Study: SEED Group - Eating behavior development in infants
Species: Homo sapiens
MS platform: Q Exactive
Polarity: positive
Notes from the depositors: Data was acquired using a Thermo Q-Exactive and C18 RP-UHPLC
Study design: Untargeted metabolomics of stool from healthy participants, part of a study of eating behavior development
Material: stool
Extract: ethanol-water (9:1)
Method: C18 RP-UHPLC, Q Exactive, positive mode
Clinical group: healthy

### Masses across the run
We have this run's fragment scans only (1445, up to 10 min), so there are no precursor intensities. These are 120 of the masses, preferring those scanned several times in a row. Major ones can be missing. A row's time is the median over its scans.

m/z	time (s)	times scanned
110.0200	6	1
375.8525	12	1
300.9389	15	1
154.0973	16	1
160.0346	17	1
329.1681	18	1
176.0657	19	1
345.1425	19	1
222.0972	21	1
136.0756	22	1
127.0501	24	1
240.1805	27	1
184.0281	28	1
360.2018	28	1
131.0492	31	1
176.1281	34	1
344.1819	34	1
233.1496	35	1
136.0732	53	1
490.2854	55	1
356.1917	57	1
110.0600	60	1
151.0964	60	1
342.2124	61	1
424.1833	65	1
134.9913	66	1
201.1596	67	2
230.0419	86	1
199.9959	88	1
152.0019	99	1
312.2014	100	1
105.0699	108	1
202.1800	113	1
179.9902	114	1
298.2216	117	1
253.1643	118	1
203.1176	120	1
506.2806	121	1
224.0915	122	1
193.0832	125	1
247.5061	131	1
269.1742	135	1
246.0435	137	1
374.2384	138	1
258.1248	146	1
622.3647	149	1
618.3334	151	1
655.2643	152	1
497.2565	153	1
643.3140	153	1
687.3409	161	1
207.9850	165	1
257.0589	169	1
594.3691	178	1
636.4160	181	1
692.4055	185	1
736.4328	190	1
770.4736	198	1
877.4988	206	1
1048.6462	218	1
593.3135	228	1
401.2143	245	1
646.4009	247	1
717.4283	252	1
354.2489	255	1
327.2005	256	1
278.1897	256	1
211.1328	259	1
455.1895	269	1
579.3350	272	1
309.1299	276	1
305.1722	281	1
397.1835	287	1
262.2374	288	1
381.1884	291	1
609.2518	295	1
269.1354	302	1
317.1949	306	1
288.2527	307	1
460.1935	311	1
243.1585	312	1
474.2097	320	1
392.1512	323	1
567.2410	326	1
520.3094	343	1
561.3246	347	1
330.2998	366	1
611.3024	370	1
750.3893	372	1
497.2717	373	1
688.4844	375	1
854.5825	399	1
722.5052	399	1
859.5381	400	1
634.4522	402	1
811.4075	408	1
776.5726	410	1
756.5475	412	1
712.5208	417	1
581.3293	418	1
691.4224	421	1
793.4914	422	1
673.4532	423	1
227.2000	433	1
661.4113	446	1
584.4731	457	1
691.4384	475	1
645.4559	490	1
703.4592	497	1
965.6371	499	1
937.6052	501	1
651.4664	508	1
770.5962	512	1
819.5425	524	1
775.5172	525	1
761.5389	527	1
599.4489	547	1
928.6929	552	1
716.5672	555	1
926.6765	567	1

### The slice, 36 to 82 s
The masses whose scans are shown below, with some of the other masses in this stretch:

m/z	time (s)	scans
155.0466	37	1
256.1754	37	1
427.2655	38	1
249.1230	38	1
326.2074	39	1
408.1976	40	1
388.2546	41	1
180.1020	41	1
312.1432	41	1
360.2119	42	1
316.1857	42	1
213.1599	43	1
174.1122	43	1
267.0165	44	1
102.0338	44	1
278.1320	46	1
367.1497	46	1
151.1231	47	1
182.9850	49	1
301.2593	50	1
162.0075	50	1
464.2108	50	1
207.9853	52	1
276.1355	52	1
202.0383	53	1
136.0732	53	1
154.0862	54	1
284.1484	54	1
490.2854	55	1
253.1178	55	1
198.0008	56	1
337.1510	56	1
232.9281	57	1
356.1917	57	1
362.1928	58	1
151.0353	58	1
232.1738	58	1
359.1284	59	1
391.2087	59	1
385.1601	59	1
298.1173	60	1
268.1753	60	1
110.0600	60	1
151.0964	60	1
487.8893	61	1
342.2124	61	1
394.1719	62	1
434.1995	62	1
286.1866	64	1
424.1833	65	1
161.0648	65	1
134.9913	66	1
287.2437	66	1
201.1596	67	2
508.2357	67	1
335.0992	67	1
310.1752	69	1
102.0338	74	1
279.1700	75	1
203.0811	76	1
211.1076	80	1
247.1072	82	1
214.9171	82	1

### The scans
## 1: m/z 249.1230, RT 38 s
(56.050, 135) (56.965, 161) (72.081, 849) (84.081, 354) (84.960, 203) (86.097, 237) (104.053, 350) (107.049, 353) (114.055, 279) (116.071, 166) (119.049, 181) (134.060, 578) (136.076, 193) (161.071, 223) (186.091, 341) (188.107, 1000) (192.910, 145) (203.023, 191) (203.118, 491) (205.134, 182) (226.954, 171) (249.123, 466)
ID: Best ion formula, uncertain: C13H17N2O3+.
Fragment ions:
56.050: C3H6N+ loss of C10H11NO3
72.081: C4H10N+ loss of C9H7NO3
84.081: C5H10N+ loss of C8H7NO3
86.097: C5H12N+ loss of C8H5NO3
107.049: C7H7O+ loss of C6H10N2O2
114.055: C5H8NO2+ loss of C8H9NO
116.071: C5H10NO2+ loss of C8H7NO
119.049: C8H7O+ loss of C5H10N2O2
134.060: C8H8NO+ loss of C5H9NO2
136.076: C8H10NO+ loss of C5H7NO2
161.071: C9H9N2O+ loss of C4H8O2
186.091: C12H12NO+ loss of CH5NO2
188.107: C12H14NO+ loss of CH3NO2
203.118: C12H15N2O+ loss of CH2O2
205.134: C12H17N2O+ loss of CO2
249.123: precursor

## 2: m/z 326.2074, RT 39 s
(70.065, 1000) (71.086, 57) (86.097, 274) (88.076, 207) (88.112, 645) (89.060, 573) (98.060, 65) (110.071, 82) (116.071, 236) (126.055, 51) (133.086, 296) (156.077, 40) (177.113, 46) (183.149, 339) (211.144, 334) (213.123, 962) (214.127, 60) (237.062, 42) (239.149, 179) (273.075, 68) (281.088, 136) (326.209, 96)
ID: Likely formula C16H27N3O4 ([M+H]+, ion C16H28N3O4+).
Ranked candidates for C16H27N3O4 [M+H]+:
Ile-Pro-Pro, CCC(C)C(N)C(=O)N1CCCC1C(=O)N1CCCC1C(=O)O 0.22
Leu-Pro-Pro, CC(C)CC(N)C(=O)N1CCCC1C(=O)N1CCCC1C(=O)O 0.14
not listed 0.64
Fragment ions:
70.065: C4H8N+
71.086: C5H11+
86.097: C5H12N+
88.076: C4H10NO+
88.112: C5H14N+
98.060: C5H8NO+
110.071: C5H8N3+
116.071: C5H10NO2+
126.055: C6H8NO2+
183.149: C10H19N2O+ loss of C6H9NO3
211.144: C11H19N2O2+ loss of C5H9NO2
213.123: C10H17N2O3+ loss of C6H11NO
326.209: precursor

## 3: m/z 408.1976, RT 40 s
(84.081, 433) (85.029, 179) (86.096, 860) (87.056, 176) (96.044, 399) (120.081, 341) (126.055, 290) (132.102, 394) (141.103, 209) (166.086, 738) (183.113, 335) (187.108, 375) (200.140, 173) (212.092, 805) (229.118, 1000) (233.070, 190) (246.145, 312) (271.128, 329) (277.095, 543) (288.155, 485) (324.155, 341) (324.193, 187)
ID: Likely formula C16H29N3O9 ([M+H]+, ion C16H30N3O9+).
Ranked candidates for C16H29N3O9 [M+H]+:
CC(C)CC(NC(=O)C(N)CC(=O)NC1OC(CO)C(O)C(O)C1O)C(=O)O (in silico) 0.11
CCC(C)C(NC(=O)C(N)CC(=O)NC1OC(CO)C(O)C(O)C1O)C(=O)O (in silico) 0.04
not listed 0.85
Fragment ions:
84.081: C5H10N+
85.029: C4H5O2+
86.096: C5H12N+
87.056: C3H7N2O+
96.044: C5H6NO+
120.081: C8H10N+
126.055: C6H8NO2+
132.102: C6H14NO2+
141.103: C7H13N2O+
166.086: C9H12NO2+
183.113: C9H15N2O2+
187.108: C8H15N2O3+
200.140: C9H18N3O2+
212.092: C10H14NO4+ loss of C6H16N2O5
229.118: C10H17N2O4+ loss of C6H13NO5
246.145: C10H20N3O4+ loss of C6H10O5
277.095: C14H15NO5+•
288.155: C12H22N3O5+ loss of C4H8O4
324.155: C15H22N3O5+

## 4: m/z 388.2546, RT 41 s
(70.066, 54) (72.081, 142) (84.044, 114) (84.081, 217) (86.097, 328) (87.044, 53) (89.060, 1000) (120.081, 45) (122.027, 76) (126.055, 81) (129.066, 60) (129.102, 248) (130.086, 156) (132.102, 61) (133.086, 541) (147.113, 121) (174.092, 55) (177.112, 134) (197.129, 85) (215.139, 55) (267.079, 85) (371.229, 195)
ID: The ion is C16H38NO9+.
Fragment ions:
87.044: C4H7O2+
89.060: C4H9O2+
174.092: C11H12NO+
177.112: C8H17O4+
371.229: C16H35O9+ loss of NH3

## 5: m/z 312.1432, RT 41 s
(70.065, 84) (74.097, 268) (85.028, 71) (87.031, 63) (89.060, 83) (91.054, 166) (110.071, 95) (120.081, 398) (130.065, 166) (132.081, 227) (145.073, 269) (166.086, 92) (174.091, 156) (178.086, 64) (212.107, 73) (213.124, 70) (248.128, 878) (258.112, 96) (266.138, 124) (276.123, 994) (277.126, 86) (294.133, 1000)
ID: Likely formula C15H21NO6 ([M+H]+, ion C15H22NO6+).
Ranked candidates for C15H21NO6 [M+H]+:
CC1OC(O)(CNC(Cc2ccccc2)C(=O)O)C(O)C1O (in silico) 0.13
not listed 0.87
Fragment ions:
70.065: C4H8N+
74.097: C4H12N+
85.028: C4H5O2+
89.060: C4H9O2+
91.054: C7H7+
120.081: C8H10N+ loss of C7H12O6
130.065: C9H8N+ loss of C6H14O6
132.081: C9H10N+ loss of C6H12O6
166.086: C9H12NO2+ loss of C6H10O4
174.091: C11H12NO+ loss of C4H10O5
178.086: C10H12NO2+ loss of C5H10O4
212.107: C14H14NO+
248.128: C14H18NO3+ loss of CH2O2 + H2O
258.112: C15H16NO3+ loss of 3 H2O
266.138: C14H20NO4+ loss of CH2O2
276.123: C15H18NO4+ loss of 2 H2O
294.133: C15H20NO5+ loss of H2O

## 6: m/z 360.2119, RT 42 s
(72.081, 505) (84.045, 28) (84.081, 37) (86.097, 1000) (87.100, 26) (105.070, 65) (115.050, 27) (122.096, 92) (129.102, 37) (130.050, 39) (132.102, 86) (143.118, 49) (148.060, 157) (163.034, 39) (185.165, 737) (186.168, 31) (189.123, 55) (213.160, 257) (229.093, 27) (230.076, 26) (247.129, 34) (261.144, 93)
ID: Likely formula C16H29N3O6 ([M+H]+, ion C16H30N3O6+).
Ranked candidates for C16H29N3O6 [M+H]+:
Ile-Val-Glu, CCC(C)C(N)C(=O)NC(C(=O)NC(CCC(=O)O)C(=O)O)C(C)C 0.48
Leu-Val-Glu, CC(C)CC(N)C(=O)NC(C(=O)NC(CCC(=O)O)C(=O)O)C(C)C 0.06
Val-Ile-Glu, CCC(C)C(NC(=O)C(N)C(C)C)C(=O)NC(CCC(=O)O)C(=O)O 0.04
not listed 0.42
Fragment ions:
72.081: C4H10N+
86.097: C5H12N+
105.070: C8H9+
122.096: C8H12N+
132.102: C6H14NO2+
143.118: C7H15N2O+
148.060: C5H10NO4+
185.165: C10H21N2O+ loss of C6H9NO5
189.123: C8H17N2O3+ loss of C8H13NO3
213.160: C11H21N2O2+ loss of C5H9NO4
261.144: C11H21N2O5+ loss of C5H9NO

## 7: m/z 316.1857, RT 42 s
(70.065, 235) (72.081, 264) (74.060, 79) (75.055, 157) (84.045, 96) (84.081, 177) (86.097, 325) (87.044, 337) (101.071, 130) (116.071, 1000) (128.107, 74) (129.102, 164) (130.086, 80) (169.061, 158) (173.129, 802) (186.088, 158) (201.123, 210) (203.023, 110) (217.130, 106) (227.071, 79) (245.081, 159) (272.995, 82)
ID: Likely formula C14H25N3O5 ([M+H]+, ion C14H26N3O5+).
Ranked candidates for C14H25N3O5 [M+H]+:
Ser-Leu-Pro, CC(C)CC(NC(=O)C(N)CO)C(=O)N1CCCC1C(=O)O 0.07
Ser-Ile-Pro, CCC(C)C(NC(=O)C(N)CO)C(=O)N1CCCC1C(=O)O 0.06
Thr-Val-Pro, CC(C)C(NC(=O)C(N)C(C)O)C(=O)N1CCCC1C(=O)O 0.06
not listed 0.81
Fragment ions:
70.065: C4H8N+
72.081: C4H10N+
74.060: C3H8NO+
75.055: C2H7N2O+
84.045: C4H6NO+
84.081: C5H10N+
86.097: C5H12N+
87.044: C4H7O2+
101.071: C4H9N2O+
116.071: C5H10NO2+
128.107: C7H14NO+ loss of C7H12N2O4
129.102: C6H13N2O+ loss of C8H13NO4
130.086: C6H12NO2+ loss of C8H14N2O3
169.061: C7H9N2O3+ loss of C7H17NO2
173.129: C8H17N2O2+ loss of C6H9NO3
186.088: C7H12N3O3+ loss of C7H14O2
201.123: C9H17N2O3+ loss of C5H9NO2

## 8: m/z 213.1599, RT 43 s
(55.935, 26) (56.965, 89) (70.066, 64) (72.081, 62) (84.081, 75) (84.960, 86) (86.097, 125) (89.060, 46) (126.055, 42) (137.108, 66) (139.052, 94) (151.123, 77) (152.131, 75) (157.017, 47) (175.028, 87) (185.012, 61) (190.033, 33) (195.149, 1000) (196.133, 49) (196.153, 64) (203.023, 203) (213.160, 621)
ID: The ion is C11H21N2O2+.
Fragment ions:
70.066: C4H8N+ loss of C7H13NO2
72.081: C4H10N+ loss of C7H11NO2
84.081: C5H10N+ loss of C6H11NO2
86.097: C5H12N+ loss of C6H9NO2
126.055: C6H8NO2+ loss of C5H13N
137.108: C8H13N2+ loss of C3H8O2
151.123: C9H15N2+ loss of C2H6O2
195.149: C11H19N2O+ loss of H2O
196.133: C11H18NO2+ loss of NH3
213.160: precursor

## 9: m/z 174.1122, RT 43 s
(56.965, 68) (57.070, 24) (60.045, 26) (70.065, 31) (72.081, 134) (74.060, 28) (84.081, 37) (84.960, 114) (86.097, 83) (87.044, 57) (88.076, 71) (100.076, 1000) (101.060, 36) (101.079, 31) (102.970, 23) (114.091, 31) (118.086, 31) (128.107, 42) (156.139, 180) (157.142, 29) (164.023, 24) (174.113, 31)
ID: Likely formula C8H15NO3 ([M+H]+, ion C8H16NO3+).
Fragment ions:
72.081: C4H10N+ loss of C4H6O3
86.097: C5H12N+ loss of C3H4O3
87.044: C4H7O2+ loss of C4H9NO
88.076: C4H10NO+ loss of C4H6O2
100.076: C5H10NO+ loss of C3H6O2
128.107: C7H14NO+ loss of CH2O2
174.113: precursor

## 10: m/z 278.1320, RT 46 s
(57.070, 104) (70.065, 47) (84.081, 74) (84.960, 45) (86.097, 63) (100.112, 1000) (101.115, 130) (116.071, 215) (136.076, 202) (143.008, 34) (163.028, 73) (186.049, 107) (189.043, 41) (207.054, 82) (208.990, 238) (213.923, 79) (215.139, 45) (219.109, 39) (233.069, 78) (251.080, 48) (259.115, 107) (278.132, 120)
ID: Ranked ion formulas (unconfirmed): C14H20N3OS+ 0.62. Top candidate: [M+H]+ of C14H19N3OS. Under C14H20N3OS+: assigned ions: 136.076 C8H10NO+, 100.112 C6H14N+, 86.097 C5H12N+, 84.081 C5H10N+, 70.065 C4H8N+, 57.070 C4H9+. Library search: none.

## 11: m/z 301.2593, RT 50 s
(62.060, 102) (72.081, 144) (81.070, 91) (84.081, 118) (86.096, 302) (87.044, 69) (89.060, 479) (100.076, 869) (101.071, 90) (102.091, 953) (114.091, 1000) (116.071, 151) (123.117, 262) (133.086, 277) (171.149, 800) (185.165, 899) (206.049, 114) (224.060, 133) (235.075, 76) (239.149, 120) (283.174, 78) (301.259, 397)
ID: Likely formula C15H32N4O2 ([M+H]+, ion C15H33N4O2+).
Fragment ions:
62.060: C2H8NO+
72.081: C4H10N+
81.070: C6H9+
84.081: C5H10N+
86.096: C5H12N+
87.044: C4H7O2+
100.076: C5H10NO+
101.071: C4H9N2O+
102.091: C5H12NO+ loss of C10H21N3O
114.091: C6H12NO+ loss of C9H21N3O
116.071: C5H10NO2+ loss of C10H23N3
123.117: C9H15+ loss of C6H18N4O2
171.149: C9H19N2O+ loss of C6H14N2O
185.165: C10H21N2O+ loss of C5H12N2O
301.259: precursor

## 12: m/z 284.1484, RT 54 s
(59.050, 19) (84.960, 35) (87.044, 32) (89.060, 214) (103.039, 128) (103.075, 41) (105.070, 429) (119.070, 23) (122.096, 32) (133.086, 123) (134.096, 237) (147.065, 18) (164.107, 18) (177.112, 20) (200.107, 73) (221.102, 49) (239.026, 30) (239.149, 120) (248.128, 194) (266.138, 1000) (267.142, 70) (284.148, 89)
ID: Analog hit: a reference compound | OCC(O)C(O)C(O)C(CO)NCCc1ccccc1 | [M+H]+ | delta -2.0157 | -H2. So [M+H]+ of C14H21NO5. The scaffold is a hypothesis.
Fragment ions:
105.070: C8H9+ loss of C6H13NO5
122.096: C8H12N+ loss of C6H10O5
134.096: C9H12N+ loss of C5H10O5
164.107: C10H14NO+ loss of C4H8O4
248.128: C14H18NO3+ loss of 2 H2O
266.138: C14H20NO4+ loss of H2O
284.148: precursor

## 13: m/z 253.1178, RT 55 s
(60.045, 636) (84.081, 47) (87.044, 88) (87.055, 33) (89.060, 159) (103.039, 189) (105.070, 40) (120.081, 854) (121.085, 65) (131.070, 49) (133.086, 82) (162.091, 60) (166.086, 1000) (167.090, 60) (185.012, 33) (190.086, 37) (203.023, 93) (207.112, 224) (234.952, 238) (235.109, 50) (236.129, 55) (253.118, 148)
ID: C12H16N2O4, [M+H]+: Ser-phe or an isomer (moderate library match). NC(CO)C(=O)NC(Cc1ccccc1)C(=O)O.
Fragment ions:
60.045: C2H6NO+ loss of C10H11NO3
84.081: C5H10N+ loss of C7H7NO4
87.055: C3H7N2O+ loss of C9H10O3
105.070: C8H9+ loss of C4H8N2O4
120.081: C8H10N+ loss of C4H7NO4
162.091: C10H12NO+ loss of C2H5NO3
166.086: C9H12NO2+ loss of C3H5NO2
207.112: C11H15N2O2+ loss of CH2O2
235.109: C12H15N2O3+ loss of H2O
253.118: precursor

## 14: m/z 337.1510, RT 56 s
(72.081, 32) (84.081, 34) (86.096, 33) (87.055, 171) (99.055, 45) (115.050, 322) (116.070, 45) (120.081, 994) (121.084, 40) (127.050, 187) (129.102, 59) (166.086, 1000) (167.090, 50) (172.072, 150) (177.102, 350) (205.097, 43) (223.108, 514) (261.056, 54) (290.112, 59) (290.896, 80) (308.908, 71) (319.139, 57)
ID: Likely formula C15H20N4O5 ([M+H]+, ion C15H21N4O5+).
Ranked candidates for C15H20N4O5 [M+H]+:
NCC(=O)NCC(=O)NCC(=O)NC(Cc1ccccc1)C(=O)O (in silico) 0.22
not listed 0.78
Fragment ions:
87.055: C3H7N2O+
99.055: C4H7N2O+
115.050: C4H7N2O2+
116.070: C5H10NO2+
120.081: C8H10N+
127.050: C5H7N2O2+
129.102: C6H13N2O+
166.086: C9H12NO2+ loss of C6H9N3O3
172.072: C6H10N3O3+ loss of C9H11NO2
177.102: C10H13N2O+ loss of C5H8N2O4
205.097: C11H13N2O2+ loss of C4H8N2O3
223.108: C11H15N2O3+ loss of C4H6N2O2
290.112: C14H16N3O4+ loss of CH5NO
319.139: C15H19N4O4+ loss of H2O

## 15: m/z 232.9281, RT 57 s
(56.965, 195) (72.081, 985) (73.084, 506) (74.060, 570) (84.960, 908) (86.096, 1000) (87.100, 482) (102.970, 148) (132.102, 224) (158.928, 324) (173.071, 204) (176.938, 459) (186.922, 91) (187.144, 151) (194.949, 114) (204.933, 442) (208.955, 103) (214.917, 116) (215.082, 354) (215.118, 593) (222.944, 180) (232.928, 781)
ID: Reads as inorganic or metal-containing ion. This scan alone may not settle the call.

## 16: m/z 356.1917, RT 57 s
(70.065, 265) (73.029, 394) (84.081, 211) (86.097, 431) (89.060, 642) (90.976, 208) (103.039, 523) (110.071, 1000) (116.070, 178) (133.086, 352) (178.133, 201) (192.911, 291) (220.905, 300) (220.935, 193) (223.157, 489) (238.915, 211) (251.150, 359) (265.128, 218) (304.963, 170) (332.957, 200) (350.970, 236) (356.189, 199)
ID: Likely formula C15H25N5O5 ([M+H]+, ion C15H26N5O5+).
Fragment ions:
70.065: C4H8N+
73.029: C3H5O2+
84.081: C5H10N+
86.097: C5H12N+
89.060: C4H9O2+
103.039: C4H7O3+
110.071: C5H8N3+
116.070: C5H10NO2+
178.133: C10H16N3+ loss of C5H10N2O5
223.157: C13H21NO2+•
251.150: C12H19N4O2+ loss of C3H7NO3
356.189: precursor

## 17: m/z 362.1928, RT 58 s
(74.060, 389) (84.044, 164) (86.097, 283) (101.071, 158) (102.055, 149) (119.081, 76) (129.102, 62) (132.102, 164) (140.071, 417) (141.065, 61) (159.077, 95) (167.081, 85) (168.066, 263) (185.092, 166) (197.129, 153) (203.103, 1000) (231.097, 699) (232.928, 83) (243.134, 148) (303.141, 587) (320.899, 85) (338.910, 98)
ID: Likely formula C15H27N3O7 ([M+H]+, ion C15H28N3O7+).
Ranked candidates for C15H27N3O7 [M+H]+:
Thr-Glu-Leu, CC(C)CC(NC(=O)C(CCC(=O)O)NC(=O)C(N)C(C)O)C(=O)O 0.25
Thr-Glu-Ile, CCC(C)C(NC(=O)C(CCC(=O)O)NC(=O)C(N)C(C)O)C(=O)O 0.09
not listed 0.66
Fragment ions:
74.060: C3H8NO+
84.044: C4H6NO+
86.097: C5H12N+
101.071: C4H9N2O+
102.055: C4H8NO2+
119.081: C4H11N2O2+
129.102: C6H13N2O+
132.102: C6H14NO2+
140.071: C7H10NO2+
141.065: C6H9N2O2+
159.077: C6H11N2O3+
167.081: C8H11N2O2+ loss of C7H17NO5
168.066: C8H10NO3+ loss of C7H18N2O4
185.092: C8H13N2O3+ loss of C7H15NO4
197.129: C10H17N2O2+ loss of C5H11NO5
203.103: C8H15N2O4+ loss of C7H13NO3
231.097: C9H15N2O5+ loss of C6H13NO2
243.134: C11H19N2O4+ loss of C4H9NO3

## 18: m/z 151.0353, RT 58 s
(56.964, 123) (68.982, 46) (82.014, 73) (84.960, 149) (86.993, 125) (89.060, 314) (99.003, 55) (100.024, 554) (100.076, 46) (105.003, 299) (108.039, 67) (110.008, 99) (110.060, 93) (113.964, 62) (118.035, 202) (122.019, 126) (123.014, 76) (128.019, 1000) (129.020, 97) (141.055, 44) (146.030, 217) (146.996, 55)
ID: Reads as magnesium adduct ion (MgC5H7N2O2+).

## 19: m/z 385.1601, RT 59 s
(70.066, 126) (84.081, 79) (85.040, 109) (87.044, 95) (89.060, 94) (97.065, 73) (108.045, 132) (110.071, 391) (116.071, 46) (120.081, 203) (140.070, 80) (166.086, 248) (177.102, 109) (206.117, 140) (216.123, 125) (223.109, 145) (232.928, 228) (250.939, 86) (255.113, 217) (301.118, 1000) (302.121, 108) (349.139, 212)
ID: Likely formula C17H24N2O8 ([M+H]+, ion C17H25N2O8+). Likely class: Carboxylic acids and derivatives.
Fragment ions:
70.066: C4H8N+
84.081: C5H10N+
85.040: C3H5N2O+
87.044: C4H7O2+
89.060: C4H9O2+
97.065: C6H9O+
108.045: C6H6NO+
116.071: C5H10NO2+
120.081: C8H10N+
140.070: C7H10NO2+
166.086: C9H12NO2+
177.102: C10H13N2O+
206.117: C12H16NO2+ loss of C5H9NO6
216.123: C10H18NO4+ loss of C7H7NO4
255.113: C15H15N2O2+
301.118: C16H17N2O4+
349.139: C17H21N2O6+ loss of 2 H2O

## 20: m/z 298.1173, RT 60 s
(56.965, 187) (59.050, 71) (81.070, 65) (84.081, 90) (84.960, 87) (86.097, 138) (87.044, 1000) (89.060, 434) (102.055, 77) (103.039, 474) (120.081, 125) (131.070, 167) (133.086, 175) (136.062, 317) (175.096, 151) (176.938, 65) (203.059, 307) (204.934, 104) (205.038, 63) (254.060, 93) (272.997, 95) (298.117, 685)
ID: Fragments with one fitting formula: 136.062 C5H6N5+, 131.070 C6H11O3+, 120.081 C8H10N+, 103.039 C4H7O3+, 102.055 C4H8NO2+, 89.060 C4H9O2+, 87.044 C4H7O2+, 86.097 C5H12N+, 84.081 C5H10N+, 81.070 C6H9+, 59.050 C3H7O+. Formula: undetermined. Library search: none.

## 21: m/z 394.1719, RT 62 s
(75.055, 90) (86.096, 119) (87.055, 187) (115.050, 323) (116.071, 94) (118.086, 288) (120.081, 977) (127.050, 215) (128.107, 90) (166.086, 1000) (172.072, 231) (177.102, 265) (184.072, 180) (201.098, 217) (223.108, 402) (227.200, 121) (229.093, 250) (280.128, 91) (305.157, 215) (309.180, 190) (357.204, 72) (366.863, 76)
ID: Likely formula C17H23N5O6 ([M+H]+, ion C17H24N5O6+).
Ranked candidates for C17H23N5O6 [M+H]+:
NCC(=O)NCC(=O)NCC(=O)NCC(=O)NC(Cc1ccccc1)C(=O)O (in silico) 0.22
not listed 0.78
Fragment ions:
75.055: C2H7N2O+
86.096: C5H12N+
87.055: C3H7N2O+
115.050: C4H7N2O2+
116.071: C5H10NO2+
118.086: C5H12NO2+
120.081: C8H10N+
127.050: C5H7N2O2+
128.107: C7H14NO+
166.086: C9H12NO2+
172.072: C6H10N3O3+
177.102: C10H13N2O+
184.072: C7H10N3O3+
201.098: C7H13N4O3+ loss of C10H11NO3
223.108: C11H15N2O3+ loss of C6H9N3O3
229.093: C8H13N4O4+ loss of C9H11NO2
309.180: C14H23N5O3+•

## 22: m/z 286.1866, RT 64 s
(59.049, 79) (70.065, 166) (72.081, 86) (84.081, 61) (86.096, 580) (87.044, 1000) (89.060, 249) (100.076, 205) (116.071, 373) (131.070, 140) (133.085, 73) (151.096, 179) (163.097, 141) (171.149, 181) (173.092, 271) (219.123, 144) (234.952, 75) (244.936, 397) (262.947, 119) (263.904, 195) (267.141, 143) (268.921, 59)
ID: The ion is C11H28NO7+.
Fragment ions:
59.049: C3H7O+
87.044: C4H7O2+
89.060: C4H9O2+
131.070: C6H11O3+
151.096: C6H15O4+ loss of C5H13NO3
219.123: C10H19O5+

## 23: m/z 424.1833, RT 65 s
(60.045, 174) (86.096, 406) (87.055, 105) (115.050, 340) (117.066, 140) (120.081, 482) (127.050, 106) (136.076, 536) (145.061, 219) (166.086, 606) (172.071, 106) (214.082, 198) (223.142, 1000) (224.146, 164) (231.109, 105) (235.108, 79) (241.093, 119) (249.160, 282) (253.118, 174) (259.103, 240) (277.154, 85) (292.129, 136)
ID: Fragments with one fitting formula: 172.071 C6H10N3O3+, 145.061 C5H9N2O3+, 136.076 C8H10NO+, 127.050 C5H7N2O2+, 120.081 C8H10N+, 117.066 C4H9N2O2+, 115.050 C4H7N2O2+, 87.055 C3H7N2O+, 86.096 C5H12N+, 60.045 C2H6NO+. Formula: undetermined. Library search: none.

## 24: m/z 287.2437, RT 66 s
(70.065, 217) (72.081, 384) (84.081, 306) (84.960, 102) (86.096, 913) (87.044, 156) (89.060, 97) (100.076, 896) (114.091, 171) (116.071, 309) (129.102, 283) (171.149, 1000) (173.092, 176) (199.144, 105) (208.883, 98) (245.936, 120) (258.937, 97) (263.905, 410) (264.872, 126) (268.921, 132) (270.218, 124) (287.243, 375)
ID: Likely formula C14H30N4O2 ([M+H]+, ion C14H31N4O2+).
Fragment ions:
70.065: C4H8N+
72.081: C4H10N+
84.081: C5H10N+
86.096: C5H12N+
87.044: C4H7O2+
100.076: C5H10NO+ loss of C9H21N3O
114.091: C6H12NO+ loss of C8H19N3O
116.071: C5H10NO2+ loss of C9H21N3
129.102: C6H13N2O+ loss of C8H18N2O
171.149: C9H19N2O+ loss of C5H12N2O
199.144: C10H19N2O2+ loss of C4H12N2
270.218: C14H28N3O2+ loss of NH3
287.243: precursor

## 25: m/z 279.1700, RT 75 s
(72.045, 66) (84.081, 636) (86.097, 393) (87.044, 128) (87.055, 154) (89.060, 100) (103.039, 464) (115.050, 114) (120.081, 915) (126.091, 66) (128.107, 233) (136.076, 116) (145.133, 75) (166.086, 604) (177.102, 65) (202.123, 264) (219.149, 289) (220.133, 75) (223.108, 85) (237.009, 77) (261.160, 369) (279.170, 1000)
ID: Likely formula C15H22N2O3 ([M+H]+, ion C15H23N2O3+).
Ranked candidates for C15H22N2O3 [M+H]+:
H-Leu-Phe-OH, CC(C)CC(N)C(=O)NC(Cc1ccccc1)C(=O)O 0.12
H-Ile-Phe, CCC(C)C(N)C(=O)NC(Cc1ccccc1)C(=O)O 0.08
not listed 0.80
Fragment ions:
72.045: C3H6NO+
84.081: C5H10N+ loss of C10H13NO3
86.097: C5H12N+ loss of C10H11NO3
87.044: C4H7O2+ loss of C11H16N2O
87.055: C3H7N2O+ loss of C12H16O2
103.039: C4H7O3+ loss of C11H16N2
115.050: C4H7N2O2+ loss of C11H16O
120.081: C8H10N+ loss of C7H13NO3
126.091: C7H12NO+ loss of C8H11NO2
128.107: C7H14NO+ loss of C8H9NO2
136.076: C8H10NO+ loss of C7H13NO2
145.133: C7H17N2O+ loss of C8H6O2
166.086: C9H12NO2+ loss of C6H11NO
177.102: C10H13N2O+ loss of C5H10O2
202.123: C13H16NO+ loss of C2H7NO2
219.149: C13H19N2O+ loss of C2H4O2
220.133: C13H18NO2+ loss of C2H5NO
223.108: C11H15N2O3+ loss of C4H8
261.160: C15H21N2O2+ loss of H2O
279.170: precursor

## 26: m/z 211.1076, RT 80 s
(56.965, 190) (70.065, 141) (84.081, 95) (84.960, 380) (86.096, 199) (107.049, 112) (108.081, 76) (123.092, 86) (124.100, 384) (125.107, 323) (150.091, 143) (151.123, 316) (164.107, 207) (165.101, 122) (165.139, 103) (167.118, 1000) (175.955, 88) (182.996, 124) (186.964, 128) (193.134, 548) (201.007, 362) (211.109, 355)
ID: The ion is C10H15N2O3+.
Fragment ions:
70.065: C4H8N+ loss of C6H7NO3
84.081: C5H10N+ loss of C5H5NO3
86.096: C5H12N+ loss of C5H3NO3
107.049: C7H7O+ loss of C3H8N2O2
108.081: C7H10N+ loss of C3H5NO3
123.092: C7H11N2+ loss of C3H4O3
125.107: C7H13N2+ loss of C3H2O3
150.091: C9H12NO+ loss of CH3NO2
165.101: C9H13N2O+ loss of CH2O2
167.118: C9H15N2O+ loss of CO2
211.109: precursor

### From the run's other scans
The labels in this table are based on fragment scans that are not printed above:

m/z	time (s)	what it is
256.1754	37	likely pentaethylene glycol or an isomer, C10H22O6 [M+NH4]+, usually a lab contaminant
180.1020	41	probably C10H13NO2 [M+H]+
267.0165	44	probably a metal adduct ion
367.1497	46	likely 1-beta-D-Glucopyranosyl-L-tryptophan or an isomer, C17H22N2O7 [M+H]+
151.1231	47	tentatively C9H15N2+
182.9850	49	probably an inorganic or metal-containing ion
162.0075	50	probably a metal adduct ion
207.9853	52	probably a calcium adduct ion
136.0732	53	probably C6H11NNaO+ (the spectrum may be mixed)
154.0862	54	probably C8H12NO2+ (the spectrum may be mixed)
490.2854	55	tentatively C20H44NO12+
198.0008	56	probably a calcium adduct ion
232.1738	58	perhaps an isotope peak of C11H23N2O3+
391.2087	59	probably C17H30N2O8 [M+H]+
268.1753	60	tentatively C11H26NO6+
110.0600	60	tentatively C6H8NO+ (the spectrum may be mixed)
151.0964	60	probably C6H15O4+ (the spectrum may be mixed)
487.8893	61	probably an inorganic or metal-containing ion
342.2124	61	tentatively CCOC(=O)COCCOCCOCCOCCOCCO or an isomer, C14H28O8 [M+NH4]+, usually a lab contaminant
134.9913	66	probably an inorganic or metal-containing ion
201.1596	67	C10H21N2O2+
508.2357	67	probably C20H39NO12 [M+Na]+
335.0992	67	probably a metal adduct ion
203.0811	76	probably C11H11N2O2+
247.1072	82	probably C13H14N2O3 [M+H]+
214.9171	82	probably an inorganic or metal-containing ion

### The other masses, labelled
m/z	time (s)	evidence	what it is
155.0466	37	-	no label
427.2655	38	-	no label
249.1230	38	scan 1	tentatively C13H17N2O3+
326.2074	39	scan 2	probably C16H27N3O4 [M+H]+
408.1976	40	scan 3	probably C16H29N3O9 [M+H]+
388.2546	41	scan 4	C16H38NO9+
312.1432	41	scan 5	probably C15H21NO6 [M+H]+
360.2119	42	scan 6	probably C16H29N3O6 [M+H]+
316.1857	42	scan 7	probably C14H25N3O5 [M+H]+
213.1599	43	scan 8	C11H21N2O2+
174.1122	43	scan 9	probably C8H15NO3 [M+H]+
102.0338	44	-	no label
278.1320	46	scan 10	no label
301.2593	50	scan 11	probably C15H32N4O2 [M+H]+
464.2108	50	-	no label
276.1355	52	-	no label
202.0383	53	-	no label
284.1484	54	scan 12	probably C14H21NO5 [M+H]+
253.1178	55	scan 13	tentatively Ser-phe or an isomer, C12H16N2O4 [M+H]+
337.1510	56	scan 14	probably C15H20N4O5 [M+H]+
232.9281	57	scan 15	probably an inorganic or metal-containing ion
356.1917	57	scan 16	probably C15H25N5O5 [M+H]+
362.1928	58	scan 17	probably C15H27N3O7 [M+H]+
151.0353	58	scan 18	probably a magnesium adduct ion
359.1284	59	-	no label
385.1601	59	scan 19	probably C17H24N2O8 [M+H]+
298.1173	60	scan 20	no label
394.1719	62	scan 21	probably C17H23N5O6 [M+H]+
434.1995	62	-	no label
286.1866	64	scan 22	C11H28NO7+
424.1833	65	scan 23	no label
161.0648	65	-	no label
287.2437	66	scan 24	probably C14H30N4O2 [M+H]+
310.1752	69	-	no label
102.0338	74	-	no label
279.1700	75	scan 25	probably C15H22N2O3 [M+H]+
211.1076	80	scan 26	C10H15N2O3+